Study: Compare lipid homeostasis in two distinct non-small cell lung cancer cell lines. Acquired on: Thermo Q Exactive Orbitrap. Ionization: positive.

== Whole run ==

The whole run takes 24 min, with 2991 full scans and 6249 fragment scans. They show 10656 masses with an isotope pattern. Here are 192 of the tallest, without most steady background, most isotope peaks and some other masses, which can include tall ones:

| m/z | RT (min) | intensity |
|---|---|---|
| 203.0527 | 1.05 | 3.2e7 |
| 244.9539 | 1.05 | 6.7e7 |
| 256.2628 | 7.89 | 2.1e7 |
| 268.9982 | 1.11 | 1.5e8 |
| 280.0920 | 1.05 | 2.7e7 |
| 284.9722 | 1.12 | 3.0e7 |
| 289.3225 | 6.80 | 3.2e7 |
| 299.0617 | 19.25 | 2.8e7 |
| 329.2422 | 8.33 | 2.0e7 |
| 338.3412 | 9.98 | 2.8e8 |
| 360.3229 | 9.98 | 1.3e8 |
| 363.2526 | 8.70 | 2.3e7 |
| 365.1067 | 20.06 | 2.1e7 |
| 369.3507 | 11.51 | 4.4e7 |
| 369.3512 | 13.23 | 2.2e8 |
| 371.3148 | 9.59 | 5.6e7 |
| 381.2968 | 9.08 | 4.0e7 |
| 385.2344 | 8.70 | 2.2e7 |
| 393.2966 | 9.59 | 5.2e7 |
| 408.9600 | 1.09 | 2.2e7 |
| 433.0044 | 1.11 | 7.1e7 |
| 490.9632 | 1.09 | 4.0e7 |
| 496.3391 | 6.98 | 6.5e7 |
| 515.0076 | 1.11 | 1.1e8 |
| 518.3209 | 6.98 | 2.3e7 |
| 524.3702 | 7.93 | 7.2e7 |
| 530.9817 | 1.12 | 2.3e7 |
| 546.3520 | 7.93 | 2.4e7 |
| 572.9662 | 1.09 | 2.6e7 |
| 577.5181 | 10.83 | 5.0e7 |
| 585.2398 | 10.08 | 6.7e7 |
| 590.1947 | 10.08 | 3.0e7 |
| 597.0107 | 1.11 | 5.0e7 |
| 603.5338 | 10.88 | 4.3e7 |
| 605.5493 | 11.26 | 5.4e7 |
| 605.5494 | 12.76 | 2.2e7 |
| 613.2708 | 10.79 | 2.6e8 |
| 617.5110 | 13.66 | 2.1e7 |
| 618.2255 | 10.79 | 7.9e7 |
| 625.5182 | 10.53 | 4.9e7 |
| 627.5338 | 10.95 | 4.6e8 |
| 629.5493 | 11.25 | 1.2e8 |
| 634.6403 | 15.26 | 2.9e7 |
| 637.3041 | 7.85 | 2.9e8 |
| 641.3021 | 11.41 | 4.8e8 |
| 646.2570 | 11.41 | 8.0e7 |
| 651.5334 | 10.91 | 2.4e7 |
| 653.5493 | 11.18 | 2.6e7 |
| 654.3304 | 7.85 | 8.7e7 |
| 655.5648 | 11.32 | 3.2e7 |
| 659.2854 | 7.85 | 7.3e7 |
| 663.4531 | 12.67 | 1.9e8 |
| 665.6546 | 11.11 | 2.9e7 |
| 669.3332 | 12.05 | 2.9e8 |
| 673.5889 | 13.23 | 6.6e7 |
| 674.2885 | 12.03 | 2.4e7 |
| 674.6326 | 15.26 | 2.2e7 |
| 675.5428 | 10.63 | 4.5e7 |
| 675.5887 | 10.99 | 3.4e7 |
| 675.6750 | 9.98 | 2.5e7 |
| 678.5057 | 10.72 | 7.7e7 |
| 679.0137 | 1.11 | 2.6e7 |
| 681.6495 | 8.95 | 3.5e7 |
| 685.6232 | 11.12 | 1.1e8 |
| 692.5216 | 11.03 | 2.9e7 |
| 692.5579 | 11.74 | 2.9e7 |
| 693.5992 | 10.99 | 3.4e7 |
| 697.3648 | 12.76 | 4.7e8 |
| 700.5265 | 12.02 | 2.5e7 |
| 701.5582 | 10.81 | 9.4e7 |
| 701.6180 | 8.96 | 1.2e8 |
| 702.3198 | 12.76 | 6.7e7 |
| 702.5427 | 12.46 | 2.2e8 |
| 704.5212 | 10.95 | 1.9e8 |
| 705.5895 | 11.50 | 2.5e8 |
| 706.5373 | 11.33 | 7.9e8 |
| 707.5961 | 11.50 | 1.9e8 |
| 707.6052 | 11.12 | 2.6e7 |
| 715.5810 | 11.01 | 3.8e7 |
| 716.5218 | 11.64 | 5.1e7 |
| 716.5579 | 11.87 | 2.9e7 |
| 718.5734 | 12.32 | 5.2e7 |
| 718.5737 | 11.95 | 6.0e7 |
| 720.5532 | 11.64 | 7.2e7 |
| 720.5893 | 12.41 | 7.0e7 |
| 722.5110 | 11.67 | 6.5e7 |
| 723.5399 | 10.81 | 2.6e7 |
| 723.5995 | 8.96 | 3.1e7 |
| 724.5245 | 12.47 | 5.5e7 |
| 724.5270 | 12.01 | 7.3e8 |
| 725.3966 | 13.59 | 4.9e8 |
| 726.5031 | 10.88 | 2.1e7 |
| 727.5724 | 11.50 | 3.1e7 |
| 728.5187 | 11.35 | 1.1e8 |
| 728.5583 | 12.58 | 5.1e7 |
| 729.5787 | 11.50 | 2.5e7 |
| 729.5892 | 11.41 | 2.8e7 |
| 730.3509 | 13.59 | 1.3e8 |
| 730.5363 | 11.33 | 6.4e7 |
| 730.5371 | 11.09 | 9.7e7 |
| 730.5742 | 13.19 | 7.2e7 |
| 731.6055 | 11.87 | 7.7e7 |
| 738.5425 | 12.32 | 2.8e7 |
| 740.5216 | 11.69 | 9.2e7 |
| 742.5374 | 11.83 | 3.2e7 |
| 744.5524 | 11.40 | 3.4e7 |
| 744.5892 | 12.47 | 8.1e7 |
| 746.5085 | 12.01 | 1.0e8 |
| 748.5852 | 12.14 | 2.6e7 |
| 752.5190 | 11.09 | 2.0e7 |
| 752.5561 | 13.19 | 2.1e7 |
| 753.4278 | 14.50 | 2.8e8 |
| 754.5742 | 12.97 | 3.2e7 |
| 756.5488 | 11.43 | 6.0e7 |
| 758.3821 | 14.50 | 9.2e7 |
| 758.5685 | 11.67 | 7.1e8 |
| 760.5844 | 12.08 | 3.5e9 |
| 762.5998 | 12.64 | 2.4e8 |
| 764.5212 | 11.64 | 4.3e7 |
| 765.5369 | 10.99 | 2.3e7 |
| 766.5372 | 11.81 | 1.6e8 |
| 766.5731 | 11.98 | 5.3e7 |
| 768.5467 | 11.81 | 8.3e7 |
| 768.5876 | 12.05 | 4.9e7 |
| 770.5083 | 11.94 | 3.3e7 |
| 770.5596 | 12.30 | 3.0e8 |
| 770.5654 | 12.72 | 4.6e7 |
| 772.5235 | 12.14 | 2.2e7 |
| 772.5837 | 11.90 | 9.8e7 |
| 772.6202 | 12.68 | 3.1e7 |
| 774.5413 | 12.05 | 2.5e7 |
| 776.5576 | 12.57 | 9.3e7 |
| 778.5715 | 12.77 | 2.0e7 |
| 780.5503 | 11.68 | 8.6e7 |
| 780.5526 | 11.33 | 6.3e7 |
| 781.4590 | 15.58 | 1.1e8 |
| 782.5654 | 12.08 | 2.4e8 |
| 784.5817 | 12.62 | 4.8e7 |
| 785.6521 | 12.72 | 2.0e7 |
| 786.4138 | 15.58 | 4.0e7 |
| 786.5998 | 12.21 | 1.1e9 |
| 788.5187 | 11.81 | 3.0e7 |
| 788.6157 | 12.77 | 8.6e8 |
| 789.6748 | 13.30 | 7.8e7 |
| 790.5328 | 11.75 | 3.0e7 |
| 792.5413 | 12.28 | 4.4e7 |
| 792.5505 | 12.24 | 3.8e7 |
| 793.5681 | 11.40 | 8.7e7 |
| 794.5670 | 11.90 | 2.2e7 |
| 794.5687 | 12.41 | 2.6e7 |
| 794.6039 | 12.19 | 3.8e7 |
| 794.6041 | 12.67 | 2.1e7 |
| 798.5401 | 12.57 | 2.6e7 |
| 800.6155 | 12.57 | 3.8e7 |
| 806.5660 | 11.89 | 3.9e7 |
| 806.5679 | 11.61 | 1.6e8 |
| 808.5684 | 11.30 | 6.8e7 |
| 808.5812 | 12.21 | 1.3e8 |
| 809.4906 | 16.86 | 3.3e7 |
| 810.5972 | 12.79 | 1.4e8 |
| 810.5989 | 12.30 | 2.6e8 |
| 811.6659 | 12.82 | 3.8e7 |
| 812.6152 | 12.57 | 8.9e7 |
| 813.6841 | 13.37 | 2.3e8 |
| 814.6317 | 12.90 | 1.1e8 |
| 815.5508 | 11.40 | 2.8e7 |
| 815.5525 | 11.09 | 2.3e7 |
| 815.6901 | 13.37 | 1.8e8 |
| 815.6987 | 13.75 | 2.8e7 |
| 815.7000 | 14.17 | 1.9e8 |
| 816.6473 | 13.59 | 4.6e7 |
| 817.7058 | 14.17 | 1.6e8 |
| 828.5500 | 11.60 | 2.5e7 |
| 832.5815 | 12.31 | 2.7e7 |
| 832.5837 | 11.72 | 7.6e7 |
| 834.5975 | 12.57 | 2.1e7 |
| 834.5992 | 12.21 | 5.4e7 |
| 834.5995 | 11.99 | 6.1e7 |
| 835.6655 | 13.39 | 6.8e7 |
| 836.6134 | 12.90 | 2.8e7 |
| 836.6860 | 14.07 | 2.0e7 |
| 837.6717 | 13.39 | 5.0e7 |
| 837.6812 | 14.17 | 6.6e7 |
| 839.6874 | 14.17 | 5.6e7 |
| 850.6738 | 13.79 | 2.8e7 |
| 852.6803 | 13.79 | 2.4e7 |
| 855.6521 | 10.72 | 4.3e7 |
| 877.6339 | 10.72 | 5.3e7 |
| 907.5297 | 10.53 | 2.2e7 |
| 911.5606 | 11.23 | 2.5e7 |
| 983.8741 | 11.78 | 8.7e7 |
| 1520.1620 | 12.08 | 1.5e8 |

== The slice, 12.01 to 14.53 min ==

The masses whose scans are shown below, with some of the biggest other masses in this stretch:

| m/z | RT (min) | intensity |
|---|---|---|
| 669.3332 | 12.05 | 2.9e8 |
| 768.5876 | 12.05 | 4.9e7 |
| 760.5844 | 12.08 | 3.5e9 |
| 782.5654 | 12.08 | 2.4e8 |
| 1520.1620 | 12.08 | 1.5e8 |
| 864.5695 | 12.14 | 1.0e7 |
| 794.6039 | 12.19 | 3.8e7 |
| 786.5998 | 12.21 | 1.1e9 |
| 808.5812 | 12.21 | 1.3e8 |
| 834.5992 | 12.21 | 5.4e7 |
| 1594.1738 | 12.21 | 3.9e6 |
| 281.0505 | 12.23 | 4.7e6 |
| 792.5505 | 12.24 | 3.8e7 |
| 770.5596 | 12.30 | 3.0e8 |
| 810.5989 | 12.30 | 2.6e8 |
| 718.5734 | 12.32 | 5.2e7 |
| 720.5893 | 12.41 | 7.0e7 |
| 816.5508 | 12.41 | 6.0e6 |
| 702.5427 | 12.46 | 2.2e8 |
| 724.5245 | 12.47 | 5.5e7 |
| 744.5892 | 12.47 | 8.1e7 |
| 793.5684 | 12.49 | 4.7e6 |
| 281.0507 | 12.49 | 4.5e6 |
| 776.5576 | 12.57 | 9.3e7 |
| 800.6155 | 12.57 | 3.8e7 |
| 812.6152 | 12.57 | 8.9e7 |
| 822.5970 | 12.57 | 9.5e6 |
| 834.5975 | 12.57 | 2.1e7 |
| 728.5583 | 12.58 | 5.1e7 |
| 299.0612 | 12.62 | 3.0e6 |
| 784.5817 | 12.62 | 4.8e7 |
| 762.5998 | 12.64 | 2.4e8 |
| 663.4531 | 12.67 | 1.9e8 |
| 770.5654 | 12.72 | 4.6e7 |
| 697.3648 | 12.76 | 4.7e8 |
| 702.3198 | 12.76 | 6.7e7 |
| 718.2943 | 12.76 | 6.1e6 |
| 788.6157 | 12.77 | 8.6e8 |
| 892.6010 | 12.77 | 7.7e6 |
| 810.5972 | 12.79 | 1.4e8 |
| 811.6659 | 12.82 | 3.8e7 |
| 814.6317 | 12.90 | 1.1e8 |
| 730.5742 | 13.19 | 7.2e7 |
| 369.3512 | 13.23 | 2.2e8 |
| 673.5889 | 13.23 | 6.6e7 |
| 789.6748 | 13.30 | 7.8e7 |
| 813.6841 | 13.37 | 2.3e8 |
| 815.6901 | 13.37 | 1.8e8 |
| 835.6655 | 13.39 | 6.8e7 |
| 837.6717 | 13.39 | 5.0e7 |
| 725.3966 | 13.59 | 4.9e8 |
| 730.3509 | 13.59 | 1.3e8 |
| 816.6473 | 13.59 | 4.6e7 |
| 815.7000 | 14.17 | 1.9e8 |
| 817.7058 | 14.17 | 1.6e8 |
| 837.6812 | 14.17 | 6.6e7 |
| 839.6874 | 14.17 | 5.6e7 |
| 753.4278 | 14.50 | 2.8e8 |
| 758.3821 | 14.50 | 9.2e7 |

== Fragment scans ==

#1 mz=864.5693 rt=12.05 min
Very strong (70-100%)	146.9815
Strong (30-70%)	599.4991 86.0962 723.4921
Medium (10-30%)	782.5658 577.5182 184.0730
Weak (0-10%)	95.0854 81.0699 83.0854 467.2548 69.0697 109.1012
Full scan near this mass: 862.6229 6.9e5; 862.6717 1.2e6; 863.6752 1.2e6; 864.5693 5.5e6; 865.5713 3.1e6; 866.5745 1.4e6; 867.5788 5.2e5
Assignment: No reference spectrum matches. No confident formula. By mass alone: 95.0854 C7H11+, 86.0962 C5H12N+, 81.0699 C6H9+.

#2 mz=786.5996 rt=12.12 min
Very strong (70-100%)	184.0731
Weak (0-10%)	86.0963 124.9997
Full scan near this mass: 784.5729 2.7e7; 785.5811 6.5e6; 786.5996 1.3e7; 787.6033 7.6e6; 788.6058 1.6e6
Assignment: Level 3: PC 36:2 | C44H84NO8P | [M+H]+.
Peak assignments: 86.0963 C5H12N+; 184.0731 C5H15NO4P+

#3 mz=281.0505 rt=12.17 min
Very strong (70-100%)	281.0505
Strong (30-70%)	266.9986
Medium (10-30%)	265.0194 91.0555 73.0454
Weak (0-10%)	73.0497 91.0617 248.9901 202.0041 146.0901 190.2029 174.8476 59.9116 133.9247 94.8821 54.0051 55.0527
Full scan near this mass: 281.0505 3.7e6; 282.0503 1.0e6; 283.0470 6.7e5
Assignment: Likely siloxane background ion.

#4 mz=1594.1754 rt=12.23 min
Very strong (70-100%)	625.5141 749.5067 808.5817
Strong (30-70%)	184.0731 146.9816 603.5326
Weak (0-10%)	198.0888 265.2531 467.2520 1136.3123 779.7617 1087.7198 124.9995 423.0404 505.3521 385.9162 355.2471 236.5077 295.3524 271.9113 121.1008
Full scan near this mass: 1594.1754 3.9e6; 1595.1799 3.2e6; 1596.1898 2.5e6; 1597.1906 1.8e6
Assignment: Elutes with scan 2, and together they fit one molecule, C44H84NO8P, as [M+H]+ there and [2M+Na]+ here. That would make the ion C88H168N2NaO16P2+.

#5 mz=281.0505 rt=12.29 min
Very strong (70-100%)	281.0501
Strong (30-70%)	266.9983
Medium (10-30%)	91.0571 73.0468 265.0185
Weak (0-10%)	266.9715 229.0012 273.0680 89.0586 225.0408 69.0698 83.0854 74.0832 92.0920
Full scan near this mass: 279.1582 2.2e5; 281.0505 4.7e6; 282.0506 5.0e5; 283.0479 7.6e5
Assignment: Likely siloxane background ion.

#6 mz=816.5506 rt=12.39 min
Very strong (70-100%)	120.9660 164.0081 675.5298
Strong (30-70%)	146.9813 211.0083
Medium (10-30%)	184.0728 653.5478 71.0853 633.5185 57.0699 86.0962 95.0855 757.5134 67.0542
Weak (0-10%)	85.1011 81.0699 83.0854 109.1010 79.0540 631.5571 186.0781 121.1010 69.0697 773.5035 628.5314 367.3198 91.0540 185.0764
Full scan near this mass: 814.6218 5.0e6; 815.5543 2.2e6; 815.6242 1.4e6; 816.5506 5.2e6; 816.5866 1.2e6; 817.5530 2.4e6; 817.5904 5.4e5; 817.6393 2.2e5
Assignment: Tentative composition C45H80NNaO8P+.
Peak assignments: 57.0699 C4H9+; 67.0542 C5H7+; 69.0697 C5H9+; 71.0853 C5H11+; 79.0540 C6H7+; 81.0699 C6H9+; 83.0854 C6H11+; 85.1011 C6H13+; 86.0962 C5H12N+; 91.0540 C7H7+; 95.0855 C7H11+; 109.1010 C8H13+; 121.1010 C9H13+; 146.9813 C2H5NaO4P+; 164.0081 C2H8NNaO4P+; 367.3198 C23H43O3+

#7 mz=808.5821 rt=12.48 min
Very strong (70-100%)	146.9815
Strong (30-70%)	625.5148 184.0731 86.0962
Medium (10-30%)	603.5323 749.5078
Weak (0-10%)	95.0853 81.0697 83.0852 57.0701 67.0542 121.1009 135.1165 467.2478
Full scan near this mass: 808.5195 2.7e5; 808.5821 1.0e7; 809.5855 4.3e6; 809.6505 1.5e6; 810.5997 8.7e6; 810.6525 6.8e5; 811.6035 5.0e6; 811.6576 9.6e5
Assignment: This mass peaks at the same time as that of scan 2, and together they fit one molecule, C44H84NO8P, as [M+H]+ there and [M+Na]+ here. That would make the ion C44H84NNaO8P+.
Peak assignments: 57.0701 C4H9+; 67.0542 C5H7+; 81.0697 C6H9+; 83.0852 C6H11+; 86.0962 C5H12N+; 95.0853 C7H11+; 146.9815 C2H5NaO4P+; 749.5078 C41H75NaO8P+

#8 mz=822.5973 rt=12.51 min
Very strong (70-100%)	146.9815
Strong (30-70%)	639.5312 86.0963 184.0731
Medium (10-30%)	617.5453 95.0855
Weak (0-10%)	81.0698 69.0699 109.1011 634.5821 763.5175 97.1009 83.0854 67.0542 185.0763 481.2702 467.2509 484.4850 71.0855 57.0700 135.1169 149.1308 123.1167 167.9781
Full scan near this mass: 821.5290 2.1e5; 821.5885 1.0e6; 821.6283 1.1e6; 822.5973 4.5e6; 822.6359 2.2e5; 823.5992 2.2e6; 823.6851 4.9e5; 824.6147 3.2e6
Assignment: Tentative composition C45H86NNaO8P+.
Peak assignments: 67.0542 C5H7+; 69.0699 C5H9+; 81.0698 C6H9+; 83.0854 C6H11+; 86.0963 C5H12N+; 95.0855 C7H11+; 97.1009 C7H13+; 109.1011 C8H13+; 146.9815 C2H5NaO4P+; 617.5453 C38H74NaO4+

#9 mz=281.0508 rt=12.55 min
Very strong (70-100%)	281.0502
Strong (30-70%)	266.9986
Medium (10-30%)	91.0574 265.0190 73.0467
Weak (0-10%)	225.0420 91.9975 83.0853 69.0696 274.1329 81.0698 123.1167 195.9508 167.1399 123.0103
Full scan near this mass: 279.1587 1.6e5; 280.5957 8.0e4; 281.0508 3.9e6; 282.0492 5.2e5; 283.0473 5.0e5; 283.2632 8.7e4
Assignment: Likely siloxane background ion.

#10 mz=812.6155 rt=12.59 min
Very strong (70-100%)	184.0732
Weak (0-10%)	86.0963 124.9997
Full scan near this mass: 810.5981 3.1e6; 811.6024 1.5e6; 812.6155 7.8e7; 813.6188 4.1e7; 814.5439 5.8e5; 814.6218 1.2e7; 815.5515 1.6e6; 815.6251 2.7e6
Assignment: [M+H]+ of PC 38:3, C46H86NO8P.
Peak assignments: 86.0963 C5H12N+; 184.0732 C5H15NO4P+

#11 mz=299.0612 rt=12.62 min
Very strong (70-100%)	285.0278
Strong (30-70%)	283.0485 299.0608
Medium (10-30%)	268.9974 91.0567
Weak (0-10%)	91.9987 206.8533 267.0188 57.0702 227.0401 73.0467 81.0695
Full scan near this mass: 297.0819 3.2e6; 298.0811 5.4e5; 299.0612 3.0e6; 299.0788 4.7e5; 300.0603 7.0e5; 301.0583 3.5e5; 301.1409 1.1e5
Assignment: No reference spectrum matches. No confident formula. By mass alone: 81.0695 C6H9+, 57.0702 C4H9+.

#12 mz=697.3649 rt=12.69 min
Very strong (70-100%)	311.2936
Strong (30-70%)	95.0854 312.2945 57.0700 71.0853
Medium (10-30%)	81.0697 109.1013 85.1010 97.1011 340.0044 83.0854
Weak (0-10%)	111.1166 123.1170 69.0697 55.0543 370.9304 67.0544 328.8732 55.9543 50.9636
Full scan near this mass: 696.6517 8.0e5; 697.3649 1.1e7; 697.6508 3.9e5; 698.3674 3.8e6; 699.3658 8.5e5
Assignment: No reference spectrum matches. No confident formula. By mass alone: 123.1170 C9H15+, 111.1166 C8H15+, 109.1013 C8H13+, 97.1011 C7H13+, 95.0854 C7H11+, 85.1010 C6H13+, 83.0854 C6H11+, 81.0697 C6H9+, 71.0853 C5H11+, 69.0697 C5H9+, 67.0544 C5H7+, 57.0700 C4H9+, 55.0543 C4H7+.

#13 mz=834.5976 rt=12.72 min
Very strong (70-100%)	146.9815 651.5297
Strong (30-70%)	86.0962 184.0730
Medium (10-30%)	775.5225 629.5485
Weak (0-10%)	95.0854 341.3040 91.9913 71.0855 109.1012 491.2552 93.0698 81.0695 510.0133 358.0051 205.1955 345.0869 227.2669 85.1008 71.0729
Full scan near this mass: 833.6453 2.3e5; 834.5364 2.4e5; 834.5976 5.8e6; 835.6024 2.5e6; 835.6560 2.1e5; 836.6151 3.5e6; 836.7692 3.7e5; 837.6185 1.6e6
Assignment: Appears at about the same time as scan 10, and together they fit one molecule, C46H86NO8P, as [M+H]+ there and [M+Na]+ here. The ion is then C46H86NNaO8P+.
Peak assignments: 71.0855 C5H11+; 81.0695 C6H9+; 86.0962 C5H12N+; 93.0698 C7H9+; 95.0854 C7H11+; 109.1012 C8H13+; 146.9815 C2H5NaO4P+; 341.3040 C21H41O3+; 775.5225 C43H77NaO8P+

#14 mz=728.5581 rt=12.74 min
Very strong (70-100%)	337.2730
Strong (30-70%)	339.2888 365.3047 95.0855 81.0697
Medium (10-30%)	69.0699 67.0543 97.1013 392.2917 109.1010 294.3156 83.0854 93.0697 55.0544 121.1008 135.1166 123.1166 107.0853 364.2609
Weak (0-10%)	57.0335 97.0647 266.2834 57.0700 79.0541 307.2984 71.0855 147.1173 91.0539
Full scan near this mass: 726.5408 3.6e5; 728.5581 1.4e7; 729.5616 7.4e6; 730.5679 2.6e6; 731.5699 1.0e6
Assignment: C41H79NO7P+; most likely C41H78NO7P as [M+H]+. No structure assigned.
Peak assignments: 55.0544 C4H7+; 57.0335 C3H5O+; 57.0700 C4H9+; 67.0543 C5H7+; 69.0699 C5H9+; 71.0855 C5H11+; 79.0541 C6H7+; 81.0697 C6H9+; 83.0854 C6H11+; 91.0539 C7H7+; 93.0697 C7H9+; 95.0855 C7H11+; 97.0647 C6H9O+; 97.1013 C7H13+; 107.0853 C8H11+; 109.1010 C8H13+; 121.1008 C9H13+; 123.1166 C9H15+; 135.1166 C10H15+; 147.1173 C11H15+; 266.2834 C18H36N+; 294.3156 C20H40N+; 307.2984 C21H39O+; 337.2730 C21H37O3+; 339.2888 C21H39O3+; 364.2609 C18H39NO4P+; 365.3047 C23H41O3+; 392.2917 C20H43NO4P+

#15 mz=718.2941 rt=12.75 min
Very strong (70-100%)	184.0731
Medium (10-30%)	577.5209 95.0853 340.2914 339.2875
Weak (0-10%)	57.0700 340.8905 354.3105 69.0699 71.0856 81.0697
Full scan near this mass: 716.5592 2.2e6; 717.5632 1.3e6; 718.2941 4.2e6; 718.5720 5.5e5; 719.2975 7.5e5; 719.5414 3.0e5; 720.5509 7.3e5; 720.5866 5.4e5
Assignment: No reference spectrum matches. No confident formula. By mass alone: 95.0853 C7H11+, 81.0697 C6H9+, 71.0856 C5H11+, 69.0699 C5H9+, 57.0700 C4H9+.

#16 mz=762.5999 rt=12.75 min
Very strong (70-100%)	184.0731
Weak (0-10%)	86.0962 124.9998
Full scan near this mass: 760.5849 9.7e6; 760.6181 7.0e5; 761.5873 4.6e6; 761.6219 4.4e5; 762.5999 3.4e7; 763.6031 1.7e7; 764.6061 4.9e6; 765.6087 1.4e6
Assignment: [M+H]+ of PC 34:0, C42H84NO8P.
Peak assignments: 86.0962 C5H12N+; 184.0731 C5H15NO4P+

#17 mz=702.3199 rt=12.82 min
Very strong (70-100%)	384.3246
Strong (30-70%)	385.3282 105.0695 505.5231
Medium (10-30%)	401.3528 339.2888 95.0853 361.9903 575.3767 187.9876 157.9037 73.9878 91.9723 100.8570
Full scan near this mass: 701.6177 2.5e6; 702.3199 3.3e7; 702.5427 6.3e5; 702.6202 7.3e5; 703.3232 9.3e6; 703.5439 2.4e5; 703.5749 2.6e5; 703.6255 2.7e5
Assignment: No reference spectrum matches. Formula candidates: C39H48N3O7S+, score 0.10. By mass alone: 105.0695 C8H9+, 95.0853 C7H11+.

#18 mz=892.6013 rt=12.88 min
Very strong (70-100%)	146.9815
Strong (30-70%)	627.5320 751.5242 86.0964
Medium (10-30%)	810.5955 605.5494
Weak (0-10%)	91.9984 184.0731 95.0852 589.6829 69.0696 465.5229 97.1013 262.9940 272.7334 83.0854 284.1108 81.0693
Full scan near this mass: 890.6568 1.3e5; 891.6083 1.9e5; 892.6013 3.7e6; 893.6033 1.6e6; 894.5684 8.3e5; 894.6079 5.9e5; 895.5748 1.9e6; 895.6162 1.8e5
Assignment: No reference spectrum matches. No confident formula. By mass alone: 95.0852 C7H11+, 86.0964 C5H12N+, 69.0696 C5H9+.

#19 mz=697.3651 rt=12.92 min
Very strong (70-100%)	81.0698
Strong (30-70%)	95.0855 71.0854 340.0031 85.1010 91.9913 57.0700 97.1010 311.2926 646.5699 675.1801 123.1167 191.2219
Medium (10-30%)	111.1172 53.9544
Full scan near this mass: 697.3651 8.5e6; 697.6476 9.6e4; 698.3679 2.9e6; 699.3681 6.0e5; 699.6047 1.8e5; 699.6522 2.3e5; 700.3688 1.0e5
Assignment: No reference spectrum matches. No confident formula. By mass alone: 123.1167 C9H15+, 111.1172 C8H15+, 97.1010 C7H13+, 95.0855 C7H11+, 85.1010 C6H13+, 81.0698 C6H9+, 71.0854 C5H11+, 57.0700 C4H9+.

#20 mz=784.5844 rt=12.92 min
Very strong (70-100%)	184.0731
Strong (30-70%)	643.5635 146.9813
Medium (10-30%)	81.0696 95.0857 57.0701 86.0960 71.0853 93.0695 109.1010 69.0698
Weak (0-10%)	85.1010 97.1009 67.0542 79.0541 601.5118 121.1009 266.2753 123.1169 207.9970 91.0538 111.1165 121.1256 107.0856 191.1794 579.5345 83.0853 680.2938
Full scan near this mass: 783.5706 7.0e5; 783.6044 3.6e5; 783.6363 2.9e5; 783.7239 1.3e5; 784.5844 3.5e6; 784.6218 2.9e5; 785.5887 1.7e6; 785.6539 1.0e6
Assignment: Comes out with scan 16, and together they fit one molecule, C42H84NO8P, as [M+H]+ there and [M+Na]+ here. Without that clue: Tentative composition C44H83NO8P+. Class: Glycerophospholipids.
Peak assignments: 57.0701 C4H9+; 67.0542 C5H7+; 69.0698 C5H9+; 71.0853 C5H11+; 79.0541 C6H7+; 81.0696 C6H9+; 83.0853 C6H11+; 85.1010 C6H13+; 86.0960 C5H12N+; 91.0538 C7H7+; 93.0695 C7H9+; 95.0857 C7H11+; 97.1009 C7H13+; 107.0856 C8H11+; 109.1010 C8H13+; 111.1165 C8H15+; 121.1009 C9H13+; 123.1169 C9H15+; 184.0731 C5H15NO4P+; 191.1794 C14H23+; 579.5345 C37H71O4+; 643.5635 C42H75O4+

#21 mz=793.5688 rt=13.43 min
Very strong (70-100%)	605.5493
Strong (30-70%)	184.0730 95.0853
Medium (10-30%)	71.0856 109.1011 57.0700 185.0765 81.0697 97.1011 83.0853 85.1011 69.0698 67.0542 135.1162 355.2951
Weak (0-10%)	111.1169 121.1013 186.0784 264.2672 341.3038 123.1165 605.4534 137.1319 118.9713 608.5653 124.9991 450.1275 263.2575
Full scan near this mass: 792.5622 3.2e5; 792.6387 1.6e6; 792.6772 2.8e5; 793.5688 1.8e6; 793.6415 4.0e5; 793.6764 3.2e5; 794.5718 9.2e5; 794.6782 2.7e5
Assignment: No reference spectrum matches. No confident formula. By mass alone: 137.1319 C10H17+, 135.1162 C10H15+, 123.1165 C9H15+, 121.1013 C9H13+, 111.1169 C8H15+, 109.1011 C8H13+, 97.1011 C7H13+, 95.0853 C7H11+, 85.1011 C6H13+, 83.0853 C6H11+, 81.0697 C6H9+, 71.0856 C5H11+, 69.0698 C5H9+, 67.0542 C5H7+, 57.0700 C4H9+.

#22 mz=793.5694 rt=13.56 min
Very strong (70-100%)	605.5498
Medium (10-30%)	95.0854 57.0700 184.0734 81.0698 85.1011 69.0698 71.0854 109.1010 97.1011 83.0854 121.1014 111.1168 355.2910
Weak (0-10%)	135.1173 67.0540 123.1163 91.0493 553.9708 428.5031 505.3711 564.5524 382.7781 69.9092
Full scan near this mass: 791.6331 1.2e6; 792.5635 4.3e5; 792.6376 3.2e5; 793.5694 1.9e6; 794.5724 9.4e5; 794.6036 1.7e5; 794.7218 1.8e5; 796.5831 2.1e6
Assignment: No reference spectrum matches. No confident formula. By mass alone: 123.1163 C9H15+, 121.1014 C9H13+, 111.1168 C8H15+, 109.1010 C8H13+, 97.1011 C7H13+, 95.0854 C7H11+, 85.1011 C6H13+, 83.0854 C6H11+, 81.0698 C6H9+, 71.0854 C5H11+, 69.0698 C5H9+, 67.0540 C5H7+, 57.0700 C4H9+.

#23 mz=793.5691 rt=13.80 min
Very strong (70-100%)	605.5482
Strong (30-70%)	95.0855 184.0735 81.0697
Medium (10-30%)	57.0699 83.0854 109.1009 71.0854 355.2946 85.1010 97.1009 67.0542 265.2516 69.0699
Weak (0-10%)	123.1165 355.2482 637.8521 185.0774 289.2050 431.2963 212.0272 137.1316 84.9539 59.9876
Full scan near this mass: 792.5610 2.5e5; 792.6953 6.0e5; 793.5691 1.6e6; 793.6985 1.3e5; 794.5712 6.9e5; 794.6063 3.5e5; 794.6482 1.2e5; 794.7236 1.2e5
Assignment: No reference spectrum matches. No confident formula. By mass alone: 123.1165 C9H15+, 109.1009 C8H13+, 97.1009 C7H13+, 95.0855 C7H11+, 85.1010 C6H13+, 83.0854 C6H11+, 81.0697 C6H9+, 71.0854 C5H11+, 69.0699 C5H9+, 67.0542 C5H7+, 57.0699 C4H9+.

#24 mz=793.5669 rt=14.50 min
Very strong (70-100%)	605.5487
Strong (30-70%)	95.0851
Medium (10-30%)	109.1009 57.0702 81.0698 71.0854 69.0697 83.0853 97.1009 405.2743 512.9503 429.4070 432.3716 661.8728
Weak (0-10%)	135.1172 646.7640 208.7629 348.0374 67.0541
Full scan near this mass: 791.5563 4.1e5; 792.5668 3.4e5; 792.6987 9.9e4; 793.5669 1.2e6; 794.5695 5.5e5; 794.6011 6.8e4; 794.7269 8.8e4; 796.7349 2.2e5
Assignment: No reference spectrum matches. No confident formula. By mass alone: 135.1172 C10H15+, 109.1009 C8H13+, 97.1009 C7H13+, 95.0851 C7H11+, 83.0853 C6H11+, 81.0698 C6H9+, 71.0854 C5H11+, 69.0697 C5H9+, 67.0541 C5H7+, 57.0702 C4H9+.

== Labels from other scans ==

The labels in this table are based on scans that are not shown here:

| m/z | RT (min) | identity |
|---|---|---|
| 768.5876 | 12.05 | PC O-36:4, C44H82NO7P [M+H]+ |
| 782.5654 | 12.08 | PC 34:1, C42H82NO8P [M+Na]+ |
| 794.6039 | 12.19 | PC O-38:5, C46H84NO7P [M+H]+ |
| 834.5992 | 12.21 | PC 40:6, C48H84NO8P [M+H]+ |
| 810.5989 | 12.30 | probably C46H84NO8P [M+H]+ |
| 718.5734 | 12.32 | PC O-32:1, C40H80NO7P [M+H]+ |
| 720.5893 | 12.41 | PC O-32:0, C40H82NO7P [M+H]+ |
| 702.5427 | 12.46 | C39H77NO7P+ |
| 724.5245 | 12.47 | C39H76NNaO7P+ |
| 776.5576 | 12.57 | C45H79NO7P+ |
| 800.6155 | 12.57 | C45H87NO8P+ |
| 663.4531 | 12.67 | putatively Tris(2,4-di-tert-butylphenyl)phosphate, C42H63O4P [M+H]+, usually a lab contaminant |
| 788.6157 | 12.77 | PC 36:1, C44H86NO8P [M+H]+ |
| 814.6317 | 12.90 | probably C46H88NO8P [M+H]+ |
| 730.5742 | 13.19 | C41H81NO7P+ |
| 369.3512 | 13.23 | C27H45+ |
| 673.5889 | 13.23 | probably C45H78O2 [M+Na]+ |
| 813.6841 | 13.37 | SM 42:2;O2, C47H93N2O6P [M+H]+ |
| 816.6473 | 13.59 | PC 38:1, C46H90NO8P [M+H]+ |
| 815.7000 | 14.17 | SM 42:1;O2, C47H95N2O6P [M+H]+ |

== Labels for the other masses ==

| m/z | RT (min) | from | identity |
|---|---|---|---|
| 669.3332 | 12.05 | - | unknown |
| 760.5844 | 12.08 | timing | probably [M+H]+ of the molecule that gives 782.5654 (PC 34:1) |
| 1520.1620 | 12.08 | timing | probably [2M+H]+ of the molecule that gives 782.5654 (PC 34:1) |
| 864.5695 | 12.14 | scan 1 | unknown |
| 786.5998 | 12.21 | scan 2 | PC 36:2, C44H84NO8P [M+H]+ |
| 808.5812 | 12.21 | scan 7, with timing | probably [M+Na]+ of the molecule that gives 786.5998 (PC 36:2) |
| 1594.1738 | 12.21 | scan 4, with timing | probably [2M+Na]+ of the molecule that gives 786.5998 (PC 36:2) |
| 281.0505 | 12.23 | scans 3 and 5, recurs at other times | probably a siloxane background ion (perhaps background, or a peak's tail) |
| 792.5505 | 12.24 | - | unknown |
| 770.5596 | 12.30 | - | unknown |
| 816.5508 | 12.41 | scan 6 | tentatively C45H80NNaO8P+ |
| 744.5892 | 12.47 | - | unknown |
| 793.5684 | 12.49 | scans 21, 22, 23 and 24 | unknown |
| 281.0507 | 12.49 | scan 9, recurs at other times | probably a siloxane background ion (perhaps background, or a peak's tail) |
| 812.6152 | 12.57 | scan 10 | PC 38:3, C46H86NO8P [M+H]+ |
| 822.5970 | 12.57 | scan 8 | tentatively C45H86NNaO8P+ |
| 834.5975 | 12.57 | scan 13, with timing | probably [M+Na]+ of the molecule that gives 812.6152 (PC 38:3) |
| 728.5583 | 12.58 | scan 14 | probably C41H78NO7P [M+H]+ |
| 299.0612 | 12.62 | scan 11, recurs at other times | unknown (perhaps background, or a peak's tail) |
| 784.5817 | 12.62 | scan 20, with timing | tentatively C44H83NO8P+, though it may just be [M+Na]+ of the molecule that gives 762.5998 (PC 34:0) |
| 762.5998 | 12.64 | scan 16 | PC 34:0, C42H84NO8P [M+H]+ |
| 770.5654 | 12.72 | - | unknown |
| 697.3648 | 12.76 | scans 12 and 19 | unknown |
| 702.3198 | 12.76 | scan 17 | unknown |
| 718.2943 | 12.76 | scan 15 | unknown |
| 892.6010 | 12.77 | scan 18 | unknown |
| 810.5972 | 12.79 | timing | probably [M+Na]+ of the molecule that gives 788.6157 (PC 36:1) |
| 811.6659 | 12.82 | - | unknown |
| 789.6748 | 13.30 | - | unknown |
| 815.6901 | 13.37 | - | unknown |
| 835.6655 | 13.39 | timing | probably [M+Na]+ of the molecule that gives 813.6841 (SM 42:2;O2) |
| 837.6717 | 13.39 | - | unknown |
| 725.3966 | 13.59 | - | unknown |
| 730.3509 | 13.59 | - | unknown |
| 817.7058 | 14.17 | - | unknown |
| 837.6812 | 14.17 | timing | probably [M+Na]+ of the molecule that gives 815.7000 (SM 42:1;O2) |
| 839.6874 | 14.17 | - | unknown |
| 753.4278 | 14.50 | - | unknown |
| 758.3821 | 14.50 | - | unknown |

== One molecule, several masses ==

- At 12.08 min, 3 masses probably come from one molecule, PC 34:1 (C42H82NO8P): 782.5654 [M+Na]+, 760.5844 [M+H]+ and 1520.1620 [2M+H]+.
- At 12.21 min, 3 masses probably come from one molecule, PC 36:2 (C44H84NO8P): 786.5998 [M+H]+, 808.5812 [M+Na]+ and 1594.1738 [2M+Na]+.
- At 12.57 min, 2 masses probably come from one molecule, PC 38:3 (C46H86NO8P): 812.6152 [M+H]+ and 834.5975 [M+Na]+.
- At 12.77 min, 2 masses probably come from one molecule, PC 36:1 (C44H86NO8P): 788.6157 [M+H]+ and 810.5972 [M+Na]+.
- At 13.37 min, 2 masses probably come from one molecule, SM 42:2;O2 (C47H93N2O6P): 813.6841 [M+H]+ and 835.6655 [M+Na]+.
- At 14.17 min, 2 masses probably come from one molecule, SM 42:1;O2 (C47H95N2O6P): 815.7000 [M+H]+ and 837.6812 [M+Na]+.